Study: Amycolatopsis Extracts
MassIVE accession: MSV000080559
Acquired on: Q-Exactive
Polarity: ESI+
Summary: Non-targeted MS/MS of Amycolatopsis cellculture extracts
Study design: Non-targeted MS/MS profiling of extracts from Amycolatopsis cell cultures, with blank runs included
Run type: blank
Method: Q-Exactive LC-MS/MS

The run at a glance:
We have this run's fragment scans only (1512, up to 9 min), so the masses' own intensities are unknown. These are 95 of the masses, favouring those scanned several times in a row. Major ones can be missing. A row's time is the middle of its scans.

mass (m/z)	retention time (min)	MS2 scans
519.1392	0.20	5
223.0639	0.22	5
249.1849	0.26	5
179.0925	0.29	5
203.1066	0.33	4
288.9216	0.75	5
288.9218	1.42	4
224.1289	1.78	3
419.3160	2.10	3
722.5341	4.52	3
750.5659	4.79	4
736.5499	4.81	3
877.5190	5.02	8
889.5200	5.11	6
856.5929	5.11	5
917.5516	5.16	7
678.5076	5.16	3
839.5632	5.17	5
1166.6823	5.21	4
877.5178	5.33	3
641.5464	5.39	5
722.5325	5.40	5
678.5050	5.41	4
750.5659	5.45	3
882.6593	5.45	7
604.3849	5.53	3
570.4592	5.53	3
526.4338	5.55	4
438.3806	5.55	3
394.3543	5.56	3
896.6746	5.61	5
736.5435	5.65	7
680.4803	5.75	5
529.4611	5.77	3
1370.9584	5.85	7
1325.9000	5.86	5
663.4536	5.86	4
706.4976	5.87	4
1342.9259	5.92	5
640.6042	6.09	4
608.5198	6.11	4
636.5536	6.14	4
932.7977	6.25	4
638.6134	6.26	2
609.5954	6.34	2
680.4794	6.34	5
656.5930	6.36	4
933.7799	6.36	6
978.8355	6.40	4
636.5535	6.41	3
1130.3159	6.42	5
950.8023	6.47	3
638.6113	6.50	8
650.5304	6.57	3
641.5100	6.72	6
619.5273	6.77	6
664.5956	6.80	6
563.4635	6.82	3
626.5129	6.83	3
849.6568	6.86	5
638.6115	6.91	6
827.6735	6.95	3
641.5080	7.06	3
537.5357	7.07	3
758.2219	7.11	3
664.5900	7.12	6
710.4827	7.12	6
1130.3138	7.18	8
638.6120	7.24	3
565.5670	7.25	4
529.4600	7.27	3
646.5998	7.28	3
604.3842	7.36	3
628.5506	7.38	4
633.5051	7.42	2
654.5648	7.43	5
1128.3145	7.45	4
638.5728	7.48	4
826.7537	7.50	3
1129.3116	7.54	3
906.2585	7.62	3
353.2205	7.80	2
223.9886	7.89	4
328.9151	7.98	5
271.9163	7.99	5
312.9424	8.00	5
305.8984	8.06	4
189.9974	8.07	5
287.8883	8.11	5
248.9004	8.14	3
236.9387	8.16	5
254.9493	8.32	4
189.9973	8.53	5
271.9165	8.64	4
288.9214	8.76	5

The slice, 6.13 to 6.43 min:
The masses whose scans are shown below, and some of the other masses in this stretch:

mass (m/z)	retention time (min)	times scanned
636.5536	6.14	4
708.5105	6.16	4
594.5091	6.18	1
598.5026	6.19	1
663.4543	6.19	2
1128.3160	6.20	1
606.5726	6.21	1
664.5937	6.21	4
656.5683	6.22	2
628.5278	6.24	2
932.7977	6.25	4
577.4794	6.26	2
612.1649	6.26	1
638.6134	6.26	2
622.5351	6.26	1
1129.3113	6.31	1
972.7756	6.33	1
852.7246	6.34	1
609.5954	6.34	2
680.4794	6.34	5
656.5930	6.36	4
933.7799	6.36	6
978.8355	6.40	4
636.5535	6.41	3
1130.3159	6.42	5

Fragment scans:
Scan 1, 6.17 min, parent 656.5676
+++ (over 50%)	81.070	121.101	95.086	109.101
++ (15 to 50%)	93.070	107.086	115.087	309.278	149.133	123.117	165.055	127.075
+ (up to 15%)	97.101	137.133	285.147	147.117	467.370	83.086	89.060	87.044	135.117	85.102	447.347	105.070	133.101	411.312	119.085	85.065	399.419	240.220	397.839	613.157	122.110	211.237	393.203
Small ions: 149.133 C11H17+, 147.117 C11H15+, 137.133 C10H17+, 135.117 C10H15+, 133.101 C10H13+, 123.117 C9H15+, 121.101 C9H13+, 119.085 C9H11+, 115.087 C5H11N2O+, 109.101 C8H13+, 107.086 C8H11+, 105.070 C8H9+, 97.101 C7H13+, 95.086 C7H11+, 93.070 C7H9+, 89.060 C4H9O2+, 87.044 C4H7O2+, 85.102 C6H13+, 83.086 C6H11+, 81.070 C6H9+.

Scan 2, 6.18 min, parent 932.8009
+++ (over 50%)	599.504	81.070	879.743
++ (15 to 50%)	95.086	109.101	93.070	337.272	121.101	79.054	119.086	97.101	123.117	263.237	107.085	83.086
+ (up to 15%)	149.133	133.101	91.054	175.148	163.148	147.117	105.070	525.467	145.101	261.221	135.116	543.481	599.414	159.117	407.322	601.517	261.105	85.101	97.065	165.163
Tentative composition C57H106NO8+.
Fragment ions:
79.054 = C6H7+
81.070 = C6H9+
83.086 = C6H11+
85.101 = C6H13+
91.054 = C7H7+
93.070 = C7H9+
95.086 = C7H11+
97.065 = C6H9O+
97.101 = C7H13+
105.070 = C8H9+
107.085 = C8H11+
109.101 = C8H13+
119.086 = C9H11+
121.101 = C9H13+
123.117 = C9H15+
133.101 = C10H13+
135.116 = C10H15+
145.101 = C11H13+
147.117 = C11H15+
149.133 = C11H17+
159.117 = C12H15+
163.148 = C12H19+
165.163 = C12H21+
175.148 = C13H19+
261.221 = C18H29O+
263.237 = C18H31O+
337.272 = C21H37O3+
525.467 = C36H61O2+
543.481 = C36H63O3+
599.504 = C39H67O4+
601.517 = C39H69O4+
879.743 = C57H99O6+ loss of 2 H2O + NH3

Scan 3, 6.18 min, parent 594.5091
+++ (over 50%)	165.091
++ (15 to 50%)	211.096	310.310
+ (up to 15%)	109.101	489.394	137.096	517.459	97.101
Ranked ion formulas (unconfirmed): C36H68NO5+, score 0.54. If right, neutral C36H64O5, [M+NH4]+. If C36H68NO5+: fragments: 517.459 C34H61O3+, 310.310 C20H40NO+, 211.096 C11H15O4+, 165.091 C10H13O2+, 137.096 C9H13O+, 109.101 C8H13+, 97.101 C7H13+.

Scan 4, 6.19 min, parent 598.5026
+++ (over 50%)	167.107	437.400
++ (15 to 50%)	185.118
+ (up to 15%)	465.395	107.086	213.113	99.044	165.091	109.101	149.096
Likely formula C35H64O6 ([M+NH4]+, ion C35H68NO6+).
Fragment ions:
99.044 = C5H7O2+
107.086 = C8H11+
109.101 = C8H13+
149.096 = C10H13O+
165.091 = C10H13O2+
167.107 = C10H15O2+
185.118 = C10H17O3+
213.113 = C11H17O4+
437.400 = C28H53O3+
465.395 = C29H53O4+

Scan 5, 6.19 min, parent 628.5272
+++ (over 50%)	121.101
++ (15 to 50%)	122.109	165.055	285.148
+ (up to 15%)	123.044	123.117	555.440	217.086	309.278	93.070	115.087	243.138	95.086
Small ions: 123.117 C9H15+, 121.101 C9H13+, 93.070 C7H9+. Ranked ion formulas (unconfirmed): C40H70NO4+, score 0.09.

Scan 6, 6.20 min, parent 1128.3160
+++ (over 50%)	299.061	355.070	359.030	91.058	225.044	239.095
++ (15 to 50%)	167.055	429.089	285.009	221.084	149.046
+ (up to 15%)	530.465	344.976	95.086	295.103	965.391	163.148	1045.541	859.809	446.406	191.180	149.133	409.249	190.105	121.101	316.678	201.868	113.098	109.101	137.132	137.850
Likely siloxane background ion.

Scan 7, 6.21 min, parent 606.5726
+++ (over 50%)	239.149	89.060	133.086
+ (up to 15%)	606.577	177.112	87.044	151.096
Tentative composition C35H76NO6+.
Fragment ions:
87.044 = C4H7O2+
151.096 = C6H15O4+
239.149 = C10H23O6+
Candidates for C35H72O6 [M+NH4]+, with the chance of each:
CCCCCCCCCCCCCCCCCCCCCCCCCOCCOCCOCCOCCOCCO (in silico), p=0.17
something else, p=0.83

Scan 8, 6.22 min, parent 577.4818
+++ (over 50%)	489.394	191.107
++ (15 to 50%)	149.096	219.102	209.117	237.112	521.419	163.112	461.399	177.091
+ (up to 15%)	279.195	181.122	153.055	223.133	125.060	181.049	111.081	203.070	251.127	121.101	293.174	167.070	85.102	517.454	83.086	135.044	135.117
Losses from the precursor: C4H8 to 521.419. Ranked ion formulas (unconfirmed): C36H65O5+, score 0.46.

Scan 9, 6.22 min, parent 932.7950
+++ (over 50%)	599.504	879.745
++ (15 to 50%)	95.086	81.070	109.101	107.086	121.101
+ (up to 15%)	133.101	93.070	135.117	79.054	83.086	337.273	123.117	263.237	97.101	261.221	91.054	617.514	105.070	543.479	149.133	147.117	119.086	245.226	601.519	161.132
Tentative composition C57H106NO8+.
Fragment ions:
79.054 = C6H7+
81.070 = C6H9+
83.086 = C6H11+
91.054 = C7H7+
93.070 = C7H9+
95.086 = C7H11+
97.101 = C7H13+
105.070 = C8H9+
107.086 = C8H11+
109.101 = C8H13+
119.086 = C9H11+
121.101 = C9H13+
123.117 = C9H15+
133.101 = C10H13+
135.117 = C10H15+
147.117 = C11H15+
149.133 = C11H17+
161.132 = C12H17+
245.226 = C18H29+
261.221 = C18H29O+
263.237 = C18H31O+
337.273 = C21H37O3+
543.479 = C36H63O3+
599.504 = C39H67O4+
601.519 = C39H69O4+
617.514 = C39H69O5+
879.745 = C57H99O6+ loss of 2 H2O + NH3

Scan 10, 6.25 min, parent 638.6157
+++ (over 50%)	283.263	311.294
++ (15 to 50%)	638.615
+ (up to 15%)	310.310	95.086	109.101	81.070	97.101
Composition C40H80NO4+; not identified further.
Fragment ions:
81.070 = C6H9+
95.086 = C7H11+
97.101 = C7H13+
109.101 = C8H13+
283.263 = C18H35O2+
310.310 = C20H40NO+
311.294 = C20H39O2+
638.615 = C40H80NO4+ (precursor)

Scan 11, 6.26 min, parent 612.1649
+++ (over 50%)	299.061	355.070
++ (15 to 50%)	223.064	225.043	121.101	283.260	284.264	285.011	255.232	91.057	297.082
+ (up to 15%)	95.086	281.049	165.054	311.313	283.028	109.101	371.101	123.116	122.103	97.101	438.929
Likely siloxane background ion.

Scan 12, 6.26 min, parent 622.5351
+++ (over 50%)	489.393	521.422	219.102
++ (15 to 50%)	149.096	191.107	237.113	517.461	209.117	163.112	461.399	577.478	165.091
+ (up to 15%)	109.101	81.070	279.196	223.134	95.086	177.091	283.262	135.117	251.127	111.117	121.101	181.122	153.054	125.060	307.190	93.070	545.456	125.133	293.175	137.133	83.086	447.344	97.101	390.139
Losses from the precursor: C2H7N to 577.478. Small ions: 135.117 C10H15+, 125.133 C9H17+, 121.101 C9H13+, 111.117 C8H15+, 109.101 C8H13+, 95.086 C7H11+, 93.070 C7H9+, 81.070 C6H9+.

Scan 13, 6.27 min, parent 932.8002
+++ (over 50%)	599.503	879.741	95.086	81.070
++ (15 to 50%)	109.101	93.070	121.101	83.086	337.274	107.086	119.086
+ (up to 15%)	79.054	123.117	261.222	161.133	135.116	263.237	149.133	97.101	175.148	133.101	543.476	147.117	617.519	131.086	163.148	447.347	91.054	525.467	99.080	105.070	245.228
Tentative composition C57H106NO8+.
Fragment ions:
79.054 = C6H7+
81.070 = C6H9+
83.086 = C6H11+
91.054 = C7H7+
93.070 = C7H9+
95.086 = C7H11+
97.101 = C7H13+
99.080 = C6H11O+
105.070 = C8H9+
107.086 = C8H11+
109.101 = C8H13+
119.086 = C9H11+
121.101 = C9H13+
123.117 = C9H15+
131.086 = C10H11+
133.101 = C10H13+
135.116 = C10H15+
147.117 = C11H15+
149.133 = C11H17+
161.133 = C12H17+
163.148 = C12H19+
175.148 = C13H19+
245.228 = C18H29+
261.222 = C18H29O+
263.237 = C18H31O+
337.274 = C21H37O3+
447.347 = C28H47O4+
525.467 = C36H61O2+
543.476 = C36H63O3+
599.503 = C39H67O4+
617.519 = C39H69O5+
879.741 = C57H99O6+ loss of 2 H2O + NH3

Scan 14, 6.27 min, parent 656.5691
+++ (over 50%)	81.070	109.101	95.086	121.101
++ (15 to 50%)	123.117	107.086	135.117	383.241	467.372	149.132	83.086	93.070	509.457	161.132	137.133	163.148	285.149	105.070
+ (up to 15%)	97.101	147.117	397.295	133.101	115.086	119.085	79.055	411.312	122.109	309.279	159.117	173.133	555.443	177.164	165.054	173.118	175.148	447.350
Small ions: 173.133 C13H17+, 163.148 C12H19+, 161.132 C12H17+, 159.117 C12H15+, 149.132 C11H17+, 147.117 C11H15+, 137.133 C10H17+, 135.117 C10H15+, 123.117 C9H15+, 121.101 C9H13+, 119.085 C9H11+, 115.086 C5H11N2O+, 109.101 C8H13+, 107.086 C8H11+, 105.070 C8H9+, 97.101 C7H13+, 95.086 C7H11+, 93.070 C7H9+, 83.086 C6H11+, 81.070 C6H9+, 79.055 C6H7+.

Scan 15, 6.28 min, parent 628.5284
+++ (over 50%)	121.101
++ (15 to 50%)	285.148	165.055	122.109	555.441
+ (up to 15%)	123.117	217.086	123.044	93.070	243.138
Small ions: 123.117 C9H15+, 121.101 C9H13+, 93.070 C7H9+. Ranked ion formulas (unconfirmed): C40H70NO4+, score 0.33.

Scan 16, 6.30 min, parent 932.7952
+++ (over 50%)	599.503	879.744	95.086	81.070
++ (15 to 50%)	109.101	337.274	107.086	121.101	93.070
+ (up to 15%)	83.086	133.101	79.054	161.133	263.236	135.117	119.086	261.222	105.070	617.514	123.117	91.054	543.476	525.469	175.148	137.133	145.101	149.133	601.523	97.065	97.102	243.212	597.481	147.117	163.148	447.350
Tentative composition C57H106NO8+.
Fragment ions:
79.054 = C6H7+
81.070 = C6H9+
83.086 = C6H11+
91.054 = C7H7+
93.070 = C7H9+
95.086 = C7H11+
97.065 = C6H9O+
97.102 = C7H13+
105.070 = C8H9+
107.086 = C8H11+
109.101 = C8H13+
119.086 = C9H11+
121.101 = C9H13+
123.117 = C9H15+
133.101 = C10H13+
135.117 = C10H15+
137.133 = C10H17+
145.101 = C11H13+
147.117 = C11H15+
149.133 = C11H17+
161.133 = C12H17+
163.148 = C12H19+
175.148 = C13H19+
243.212 = C18H27+
261.222 = C18H29O+
263.236 = C18H31O+
337.274 = C21H37O3+
525.469 = C36H61O2+
543.476 = C36H63O3+
599.503 = C39H67O4+
601.523 = C39H69O4+
617.514 = C39H69O5+
879.744 = C57H99O6+ loss of 2 H2O + NH3

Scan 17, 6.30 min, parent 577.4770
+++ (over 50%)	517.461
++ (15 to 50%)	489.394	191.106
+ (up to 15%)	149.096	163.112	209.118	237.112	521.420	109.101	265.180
Small ions: 109.101 C8H13+. Ranked ion formulas (unconfirmed): C31H65N2O7+, score 0.10.

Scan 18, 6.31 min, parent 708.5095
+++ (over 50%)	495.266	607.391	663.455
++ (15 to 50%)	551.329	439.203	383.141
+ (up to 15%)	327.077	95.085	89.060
Small ions: 95.085 C7H11+, 89.060 C4H9O2+.

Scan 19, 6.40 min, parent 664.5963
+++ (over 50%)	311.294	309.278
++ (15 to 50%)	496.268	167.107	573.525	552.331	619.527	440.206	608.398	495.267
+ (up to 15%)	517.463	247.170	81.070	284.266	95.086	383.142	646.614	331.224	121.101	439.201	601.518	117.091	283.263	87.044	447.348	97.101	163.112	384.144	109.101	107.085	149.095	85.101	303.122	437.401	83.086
Small ions: 121.101 C9H13+, 97.101 C7H13+, 95.086 C7H11+, 87.044 C4H7O2+, 81.070 C6H9+.

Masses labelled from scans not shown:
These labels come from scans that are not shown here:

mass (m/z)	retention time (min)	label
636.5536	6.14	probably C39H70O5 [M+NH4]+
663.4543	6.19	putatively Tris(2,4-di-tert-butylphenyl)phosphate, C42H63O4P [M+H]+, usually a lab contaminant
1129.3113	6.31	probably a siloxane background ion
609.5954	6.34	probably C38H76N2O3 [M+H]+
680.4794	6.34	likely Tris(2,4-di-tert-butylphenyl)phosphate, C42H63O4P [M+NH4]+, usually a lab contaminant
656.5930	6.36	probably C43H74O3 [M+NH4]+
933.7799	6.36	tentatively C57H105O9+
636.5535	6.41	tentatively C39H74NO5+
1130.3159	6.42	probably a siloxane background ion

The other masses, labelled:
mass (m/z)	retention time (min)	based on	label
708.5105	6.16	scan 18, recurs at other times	unknown (perhaps background, or a peak's tail)
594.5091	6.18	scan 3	unknown
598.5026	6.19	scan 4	probably C35H64O6 [M+NH4]+
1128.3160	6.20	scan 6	probably a siloxane background ion
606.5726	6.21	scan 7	tentatively C35H76NO6+
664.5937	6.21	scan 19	unknown
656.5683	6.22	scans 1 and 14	unknown
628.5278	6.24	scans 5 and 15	unknown
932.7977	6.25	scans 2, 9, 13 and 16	tentatively C57H106NO8+
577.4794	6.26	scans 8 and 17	unknown
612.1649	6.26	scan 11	probably a siloxane background ion
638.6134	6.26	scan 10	C40H80NO4+
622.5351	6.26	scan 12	unknown
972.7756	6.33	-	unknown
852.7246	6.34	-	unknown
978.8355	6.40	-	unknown